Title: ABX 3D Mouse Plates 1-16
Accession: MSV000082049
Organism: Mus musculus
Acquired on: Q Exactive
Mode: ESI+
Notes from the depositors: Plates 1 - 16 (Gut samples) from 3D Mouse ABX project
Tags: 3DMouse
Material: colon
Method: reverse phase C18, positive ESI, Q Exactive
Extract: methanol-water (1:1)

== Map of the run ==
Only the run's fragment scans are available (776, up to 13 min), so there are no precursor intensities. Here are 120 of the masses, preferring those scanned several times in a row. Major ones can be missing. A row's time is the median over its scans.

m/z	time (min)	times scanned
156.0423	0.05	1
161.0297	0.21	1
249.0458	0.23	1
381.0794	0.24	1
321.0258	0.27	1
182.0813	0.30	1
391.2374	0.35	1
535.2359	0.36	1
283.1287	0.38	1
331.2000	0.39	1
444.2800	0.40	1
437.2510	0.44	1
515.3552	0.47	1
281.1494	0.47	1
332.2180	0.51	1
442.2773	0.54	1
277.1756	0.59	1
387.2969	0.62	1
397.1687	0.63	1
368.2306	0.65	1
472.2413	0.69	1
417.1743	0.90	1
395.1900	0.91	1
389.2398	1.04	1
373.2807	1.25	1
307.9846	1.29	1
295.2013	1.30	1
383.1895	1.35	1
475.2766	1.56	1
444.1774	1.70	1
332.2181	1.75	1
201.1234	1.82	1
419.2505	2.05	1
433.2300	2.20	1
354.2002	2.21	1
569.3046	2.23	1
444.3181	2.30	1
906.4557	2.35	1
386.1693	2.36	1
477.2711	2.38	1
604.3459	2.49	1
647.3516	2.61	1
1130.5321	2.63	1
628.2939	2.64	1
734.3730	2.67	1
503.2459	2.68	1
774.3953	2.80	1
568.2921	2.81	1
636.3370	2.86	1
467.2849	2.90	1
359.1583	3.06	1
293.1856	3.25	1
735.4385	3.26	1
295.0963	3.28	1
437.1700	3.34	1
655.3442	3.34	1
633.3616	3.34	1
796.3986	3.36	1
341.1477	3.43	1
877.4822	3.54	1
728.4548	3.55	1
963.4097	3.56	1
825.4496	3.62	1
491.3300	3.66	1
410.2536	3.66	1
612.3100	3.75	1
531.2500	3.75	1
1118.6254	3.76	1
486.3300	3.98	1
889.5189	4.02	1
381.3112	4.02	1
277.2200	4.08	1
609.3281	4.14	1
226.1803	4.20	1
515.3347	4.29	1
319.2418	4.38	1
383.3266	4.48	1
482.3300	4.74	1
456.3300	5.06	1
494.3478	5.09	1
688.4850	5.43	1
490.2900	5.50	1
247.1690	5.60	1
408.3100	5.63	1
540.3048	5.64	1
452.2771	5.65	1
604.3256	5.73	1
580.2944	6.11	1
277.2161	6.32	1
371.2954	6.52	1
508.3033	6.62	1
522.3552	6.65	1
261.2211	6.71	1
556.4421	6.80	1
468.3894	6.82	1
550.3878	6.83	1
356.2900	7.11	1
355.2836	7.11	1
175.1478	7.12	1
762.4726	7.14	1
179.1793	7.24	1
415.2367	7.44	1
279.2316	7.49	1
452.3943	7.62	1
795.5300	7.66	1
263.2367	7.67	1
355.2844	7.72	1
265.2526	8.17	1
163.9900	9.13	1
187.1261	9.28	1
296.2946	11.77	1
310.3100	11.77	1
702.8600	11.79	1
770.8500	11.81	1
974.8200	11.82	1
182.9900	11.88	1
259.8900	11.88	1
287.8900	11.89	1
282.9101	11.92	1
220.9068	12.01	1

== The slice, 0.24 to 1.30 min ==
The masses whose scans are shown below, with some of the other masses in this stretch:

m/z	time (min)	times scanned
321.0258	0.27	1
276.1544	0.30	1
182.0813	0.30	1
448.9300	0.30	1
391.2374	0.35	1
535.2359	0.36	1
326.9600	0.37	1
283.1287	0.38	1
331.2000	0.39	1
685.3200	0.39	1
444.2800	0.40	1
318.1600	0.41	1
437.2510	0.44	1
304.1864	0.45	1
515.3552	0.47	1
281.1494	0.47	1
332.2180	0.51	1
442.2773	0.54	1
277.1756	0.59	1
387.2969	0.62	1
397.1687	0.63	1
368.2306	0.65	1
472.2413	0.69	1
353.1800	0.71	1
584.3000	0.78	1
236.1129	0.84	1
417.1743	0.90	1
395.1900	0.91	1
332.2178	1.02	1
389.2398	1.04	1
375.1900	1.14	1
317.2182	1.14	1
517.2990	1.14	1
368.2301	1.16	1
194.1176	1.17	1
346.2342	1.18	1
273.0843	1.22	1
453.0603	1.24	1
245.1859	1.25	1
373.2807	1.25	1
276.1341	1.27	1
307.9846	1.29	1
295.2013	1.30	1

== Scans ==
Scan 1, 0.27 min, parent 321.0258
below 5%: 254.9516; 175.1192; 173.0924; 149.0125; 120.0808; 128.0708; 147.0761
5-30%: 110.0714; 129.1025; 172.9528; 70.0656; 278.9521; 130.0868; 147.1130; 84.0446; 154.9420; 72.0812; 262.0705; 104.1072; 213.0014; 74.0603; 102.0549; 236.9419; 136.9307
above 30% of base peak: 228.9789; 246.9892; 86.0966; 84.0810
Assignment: Low-mass fragments fit 110.0714 C5H8N3+, 104.1072 C5H14NO+, 102.0549 C4H8NO2+, 86.0966 C5H12N+, 84.0810 C5H10N+, 84.0446 C4H6NO+, 74.0603 C3H8NO+, 72.0812 C4H10N+, 70.0656 C4H8N+. Formula: undetermined. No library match.

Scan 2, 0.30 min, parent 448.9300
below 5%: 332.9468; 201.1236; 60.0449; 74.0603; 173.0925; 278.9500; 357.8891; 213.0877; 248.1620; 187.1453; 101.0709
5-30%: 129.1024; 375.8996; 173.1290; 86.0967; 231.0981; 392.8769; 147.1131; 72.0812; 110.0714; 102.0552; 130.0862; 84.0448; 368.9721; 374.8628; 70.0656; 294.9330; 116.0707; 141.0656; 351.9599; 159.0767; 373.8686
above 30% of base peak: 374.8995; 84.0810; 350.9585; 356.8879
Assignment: Low-mass fragments fit 173.1290 C8H17N2O2+, 159.0767 C6H11N2O3+, 147.1131 C6H15N2O2+, 141.0656 C6H9N2O2+, 130.0862 C6H12NO2+, 129.1024 C6H13N2O+, 116.0707 C5H10NO2+, 110.0714 C5H8N3+, 102.0552 C4H8NO2+, 86.0967 C5H12N+, 84.0810 C5H10N+, 84.0448 C4H6NO+, 72.0812 C4H10N+, 70.0656 C4H8N+. Formula: undetermined. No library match.

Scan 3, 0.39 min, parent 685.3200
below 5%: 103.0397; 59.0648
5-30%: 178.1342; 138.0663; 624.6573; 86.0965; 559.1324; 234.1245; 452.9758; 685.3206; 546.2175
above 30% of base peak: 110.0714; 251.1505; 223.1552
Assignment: Ion formula probably C31H46N6NaO10+. Another ion of the same compound would help confirm this.
Fragment ions: 685.3206 = C31H46N6NaO10+ (precursor) | 546.2175 = C23H33N5NaO9+ | 251.1505 = C12H19N4O2+ | 234.1245 = C12H16N3O2+ | 178.1342 = C10H16N3+ | 138.0663 = C6H8N3O+ | 110.0714 = C5H8N3+ | 103.0397 = C4H7O3+ | 86.0965 = C5H12N+

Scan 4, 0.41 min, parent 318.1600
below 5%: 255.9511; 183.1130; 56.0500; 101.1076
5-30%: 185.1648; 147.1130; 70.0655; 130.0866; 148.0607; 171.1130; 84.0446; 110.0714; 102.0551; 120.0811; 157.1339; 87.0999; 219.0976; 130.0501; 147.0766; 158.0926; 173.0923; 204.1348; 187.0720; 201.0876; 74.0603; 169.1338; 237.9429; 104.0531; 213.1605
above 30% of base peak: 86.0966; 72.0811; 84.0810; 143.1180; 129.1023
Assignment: Low-mass fragments fit 173.0923 C7H13N2O3+, 171.1130 C8H15N2O2+, 169.1338 C9H17N2O+, 158.0926 C6H12N3O2+, 157.1339 C8H17N2O+, 147.1130 C6H15N2O2+, 147.0766 C5H11N2O3+, 143.1180 C7H15N2O+, 130.0866 C6H12NO2+, 130.0501 C5H8NO3+, 129.1023 C6H13N2O+, 120.0811 C8H10N+, 110.0714 C5H8N3+, 102.0551 C4H8NO2+, 86.0966 C5H12N+, 84.0810 C5H10N+, 84.0446 C4H6NO+, 74.0603 C3H8NO+, 72.0811 C4H10N+, 70.0655 C4H8N+. Formula: undetermined. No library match.

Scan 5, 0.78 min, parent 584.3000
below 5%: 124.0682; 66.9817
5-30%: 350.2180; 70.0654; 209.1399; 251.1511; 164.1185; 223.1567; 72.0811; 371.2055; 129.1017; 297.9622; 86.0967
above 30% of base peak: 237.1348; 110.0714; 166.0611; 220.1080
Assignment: Low-mass fragments fit 164.1185 C9H14N3+, 110.0714 C5H8N3+, 86.0967 C5H12N+, 72.0811 C4H10N+, 70.0654 C4H8N+. Formula: undetermined. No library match.

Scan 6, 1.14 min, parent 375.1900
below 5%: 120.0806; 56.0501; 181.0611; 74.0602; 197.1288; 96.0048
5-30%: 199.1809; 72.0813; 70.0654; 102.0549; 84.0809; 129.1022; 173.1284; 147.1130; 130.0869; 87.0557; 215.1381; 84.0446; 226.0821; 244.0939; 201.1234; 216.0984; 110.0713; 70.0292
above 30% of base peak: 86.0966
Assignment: Low-mass fragments fit 147.1130 C6H15N2O2+, 130.0869 C6H12NO2+, 129.1022 C6H13N2O+, 110.0713 C5H8N3+, 102.0549 C4H8NO2+, 87.0557 C3H7N2O+, 86.0966 C5H12N+, 84.0809 C5H10N+, 84.0446 C4H6NO+, 72.0813 C4H10N+, 70.0654 C4H8N+, 70.0292 C3H4NO+. Formula: undetermined. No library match.

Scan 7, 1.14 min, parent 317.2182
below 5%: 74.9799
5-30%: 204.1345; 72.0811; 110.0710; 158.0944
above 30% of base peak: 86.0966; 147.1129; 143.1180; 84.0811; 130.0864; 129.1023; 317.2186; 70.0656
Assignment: Ion C14H29N4O4+, likely [M+H]+ of C14H28N4O4; structure open. Likely class: Polypeptides.
Fragment ions: 317.2186 = C14H29N4O4+ (precursor) | 204.1345 = C8H18N3O3+ | 147.1129 = C6H15N2O2+ | 143.1180 = C7H15N2O+ | 130.0864 = C6H12NO2+ | 129.1023 = C6H13N2O+ | 110.0710 = C5H8N3+ | 86.0966 = C5H12N+ | 84.0811 = C5H10N+ | 72.0811 = C4H10N+ | 70.0656 = C4H8N+
Possible structures for C14H28N4O4 [M+H]+ (probability): leucylglycyllysine, CC(C)CC(N)C(=O)NCC(=O)NC(CCCCN)C(=O)O, p=0.09 | isoleucylglycyllysine, CCC(C)C(N)C(=O)NCC(=O)NC(CCCCN)C(=O)O, p=0.07 | glycylisoleucyllysine, CCC(C)C(NC(=O)CN)C(=O)NC(CCCCN)C(=O)O, p=0.04 | other, p=0.80

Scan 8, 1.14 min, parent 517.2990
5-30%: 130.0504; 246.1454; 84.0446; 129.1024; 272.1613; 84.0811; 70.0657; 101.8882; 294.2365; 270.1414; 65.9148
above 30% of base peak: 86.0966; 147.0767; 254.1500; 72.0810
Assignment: Ion formula probably C22H41N6O8+. Likely class: Carboxylic acids and derivatives.
Fragment ions: 272.1613 = C12H22N3O4+ | 270.1414 = C7H20N5O6+ | 254.1500 = C12H20N3O3+ | 246.1454 = C10H20N3O4+ | 147.0767 = C5H11N2O3+ | 130.0504 = C5H8NO3+ | 129.1024 = C6H13N2O+ | 86.0966 = C5H12N+ | 84.0811 = C5H10N+ | 84.0446 = C4H6NO+ | 72.0810 = C4H10N+ | 70.0657 = C4H8N+

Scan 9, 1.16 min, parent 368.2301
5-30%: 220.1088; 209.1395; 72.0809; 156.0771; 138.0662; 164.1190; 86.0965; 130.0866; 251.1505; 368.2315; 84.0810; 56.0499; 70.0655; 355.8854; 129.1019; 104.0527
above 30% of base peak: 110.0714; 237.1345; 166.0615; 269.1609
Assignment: Tentatively CC(C)CC(NC(=O)C(Cc1cnc[nH]1)NC(=O)C(N)C(C)C)C(=O)O or a related isomer (C17H29N5O4, [M+H]+). Likely class: Polypeptides.
Fragment ions: 368.2315 = C17H30N5O4+ (precursor) | 269.1609 = C12H21N4O3+ (loss of C5H9NO) | 251.1505 = C12H19N4O2+ | 237.1345 = C11H17N4O2+ | 220.1088 = C11H14N3O2+ | 209.1395 = C10H17N4O+ | 166.0615 = C7H8N3O2+ | 164.1190 = C9H14N3+ | 156.0771 = C6H10N3O2+ | 138.0662 = C6H8N3O+ | 130.0866 = C6H12NO2+ | 129.1019 = C6H13N2O+ | 110.0714 = C5H8N3+ | 86.0965 = C5H12N+ | 84.0810 = C5H10N+ | 72.0809 = C4H10N+ | 70.0655 = C4H8N+ | 56.0499 = C3H6N+
Possible structures for C17H29N5O4 [M+H]+ (probability): CCC(C)C(NC(=O)C(Cc1cnc[nH]1)NC(=O)C(N)C(C)C)C(=O)O, p=0.12 | CC(C)CC(NC(=O)C(Cc1cnc[nH]1)NC(=O)C(N)C(C)C)C(=O)O, p=0.12 | other, p=0.76

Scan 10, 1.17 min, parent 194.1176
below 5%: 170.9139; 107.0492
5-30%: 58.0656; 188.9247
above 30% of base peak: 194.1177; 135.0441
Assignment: Tentatively (4-carboxyphenyl)methyl-trimethylazanium, C[N+](C)(C)Cc1ccc(C(=O)O)cc1 or a related isomer (C11H16NO2, [M]+). Likely class: Benzene and substituted derivatives.
Fragment ions: 194.1177 = C11H16NO2+ (precursor) | 135.0441 = C8H7O2+ (loss of C3H9N) | 107.0492 = C7H7O+ (loss of C4H9NO) | 58.0656 = C3H8N+
Possible structures for C11H16NO2 [M]+ (probability): (4-carboxyphenyl)methyl-trimethylazanium, C[N+](C)(C)Cc1ccc(C(=O)O)cc1, p=0.43 | (3-carboxyphenyl)methyl-trimethylazanium, C[N+](C)(C)Cc1cccc(C(=O)O)c1, p=0.03 | other, p=0.54

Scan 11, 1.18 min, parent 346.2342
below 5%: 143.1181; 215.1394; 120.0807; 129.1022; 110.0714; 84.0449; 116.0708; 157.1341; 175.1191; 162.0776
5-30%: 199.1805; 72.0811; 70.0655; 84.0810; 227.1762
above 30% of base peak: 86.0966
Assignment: Tentatively Leu-Leu-Thr, CC(C)CC(N)C(=O)NC(CC(C)C)C(=O)NC(C(=O)O)C(C)O or a related isomer (C16H31N3O5, [M+H]+). Likely class: Polypeptides.
Fragment ions: 227.1762 = C12H23N2O2+ | 215.1394 = C10H19N2O3+ | 199.1805 = C11H23N2O+ | 143.1181 = C7H15N2O+ | 120.0807 = C8H10N+ | 86.0966 = C5H12N+ | 84.0810 = C5H10N+ | 72.0811 = C4H10N+ | 70.0655 = C4H8N+

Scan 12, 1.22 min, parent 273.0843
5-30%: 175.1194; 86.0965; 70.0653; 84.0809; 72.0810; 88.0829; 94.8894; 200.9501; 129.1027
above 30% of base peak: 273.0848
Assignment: Ion formula probably C12H14N2NaO4+. Another ion of the same compound would help confirm this.

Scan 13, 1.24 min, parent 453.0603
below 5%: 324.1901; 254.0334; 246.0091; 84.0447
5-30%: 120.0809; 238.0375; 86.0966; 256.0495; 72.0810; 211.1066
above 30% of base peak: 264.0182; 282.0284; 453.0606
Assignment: Candidate ion formulas, none certain: C18H17N2O10S+, score 0.61. Top candidate: [M+H]+ of C18H16N2O10S. Assuming C18H17N2O10S+: fragment formulas: 282.0284 C8H12NO8S+, 264.0182 C8H10NO7S+, 120.0809 C8H10N+, 72.0810 C4H10N+. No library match.

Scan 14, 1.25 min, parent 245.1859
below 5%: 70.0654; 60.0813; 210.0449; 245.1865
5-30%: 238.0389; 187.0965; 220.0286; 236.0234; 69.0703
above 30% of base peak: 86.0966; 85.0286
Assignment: Tentatively Leucylleucine, CC(C)CC(N)C(=O)NC(CC(C)C)C(=O)O or a related isomer (C12H24N2O3, [M+H]+). Likely class: Carboxylic acids and derivatives.
Fragment ions: 245.1865 = C12H25N2O3+ (precursor) | 86.0966 = C5H12N+ | 85.0286 = C4H5O2+ | 70.0654 = C4H8N+ | 69.0703 = C5H9+ | 60.0813 = C3H10N+

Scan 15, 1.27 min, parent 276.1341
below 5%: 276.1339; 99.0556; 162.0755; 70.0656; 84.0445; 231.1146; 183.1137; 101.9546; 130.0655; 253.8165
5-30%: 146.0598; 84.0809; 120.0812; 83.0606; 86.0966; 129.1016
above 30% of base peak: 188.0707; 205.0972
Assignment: Likely Alanyl-tryptophan, CC(N)C(=O)NC(Cc1c[nH]c2ccccc12)C(=O)O or a close isomer (C14H17N3O3, [M+H]+). Likely class: Carboxylic acids and derivatives.
Fragment ions: 276.1339 = C14H18N3O3+ (precursor) | 205.0972 = C11H13N2O2+ (loss of C3H5NO) | 188.0707 = C11H10NO2+ (loss of C3H8N2O) | 146.0598 = C9H8NO+ | 129.1016 = C6H13N2O+ | 120.0812 = C8H10N+ | 99.0556 = C4H7N2O+ | 86.0966 = C5H12N+ | 84.0809 = C5H10N+ | 83.0606 = C4H7N2+ | 70.0656 = C4H8N+

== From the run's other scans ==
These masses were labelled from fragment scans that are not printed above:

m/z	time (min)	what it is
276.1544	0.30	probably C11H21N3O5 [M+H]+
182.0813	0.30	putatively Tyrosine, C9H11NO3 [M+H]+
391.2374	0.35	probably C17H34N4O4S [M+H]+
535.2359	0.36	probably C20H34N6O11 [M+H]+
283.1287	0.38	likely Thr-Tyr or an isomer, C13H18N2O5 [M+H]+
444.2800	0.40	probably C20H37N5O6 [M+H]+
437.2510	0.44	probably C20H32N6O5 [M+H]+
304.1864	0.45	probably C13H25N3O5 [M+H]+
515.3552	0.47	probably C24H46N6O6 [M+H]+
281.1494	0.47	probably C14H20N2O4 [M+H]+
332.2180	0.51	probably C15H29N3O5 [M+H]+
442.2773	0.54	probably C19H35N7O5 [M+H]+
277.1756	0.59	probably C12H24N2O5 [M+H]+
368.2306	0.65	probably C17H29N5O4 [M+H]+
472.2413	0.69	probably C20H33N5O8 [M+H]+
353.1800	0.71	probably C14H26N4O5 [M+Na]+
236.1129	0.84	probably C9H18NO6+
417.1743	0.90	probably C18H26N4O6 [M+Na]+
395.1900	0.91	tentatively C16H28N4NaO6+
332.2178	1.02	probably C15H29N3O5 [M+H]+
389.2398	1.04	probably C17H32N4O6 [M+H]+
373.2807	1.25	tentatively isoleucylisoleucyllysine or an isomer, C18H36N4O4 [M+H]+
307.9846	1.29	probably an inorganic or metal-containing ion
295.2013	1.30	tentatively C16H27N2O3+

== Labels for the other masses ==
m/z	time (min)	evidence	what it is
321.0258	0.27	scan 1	unassigned
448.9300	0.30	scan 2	unassigned
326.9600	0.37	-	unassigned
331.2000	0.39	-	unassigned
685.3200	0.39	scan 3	tentatively C31H46N6NaO10+
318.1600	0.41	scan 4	unassigned
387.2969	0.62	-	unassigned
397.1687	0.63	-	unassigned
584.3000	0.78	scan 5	unassigned
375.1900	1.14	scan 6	unassigned
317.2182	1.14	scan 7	probably C14H28N4O4 [M+H]+
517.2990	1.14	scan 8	tentatively C22H41N6O8+
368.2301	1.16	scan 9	tentatively CC(C)CC(NC(=O)C(Cc1cnc[nH]1)NC(=O)C(N)C(C)C)C(=O)O or an isomer, C17H29N5O4 [M+H]+
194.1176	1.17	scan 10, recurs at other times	tentatively (4-carboxyphenyl)methyl-trimethylazanium or an isomer, C11H16NO2 [M]+, usually a lab contaminant (perhaps background, or a peak's tail)
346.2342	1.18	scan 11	tentatively Leu-Leu-Thr or an isomer, C16H31N3O5 [M+H]+
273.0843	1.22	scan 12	tentatively C12H14N2NaO4+
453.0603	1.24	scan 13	unassigned
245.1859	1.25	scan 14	tentatively Leucylleucine or an isomer, C12H24N2O3 [M+H]+
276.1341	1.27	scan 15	likely Alanyl-tryptophan or an isomer, C14H17N3O3 [M+H]+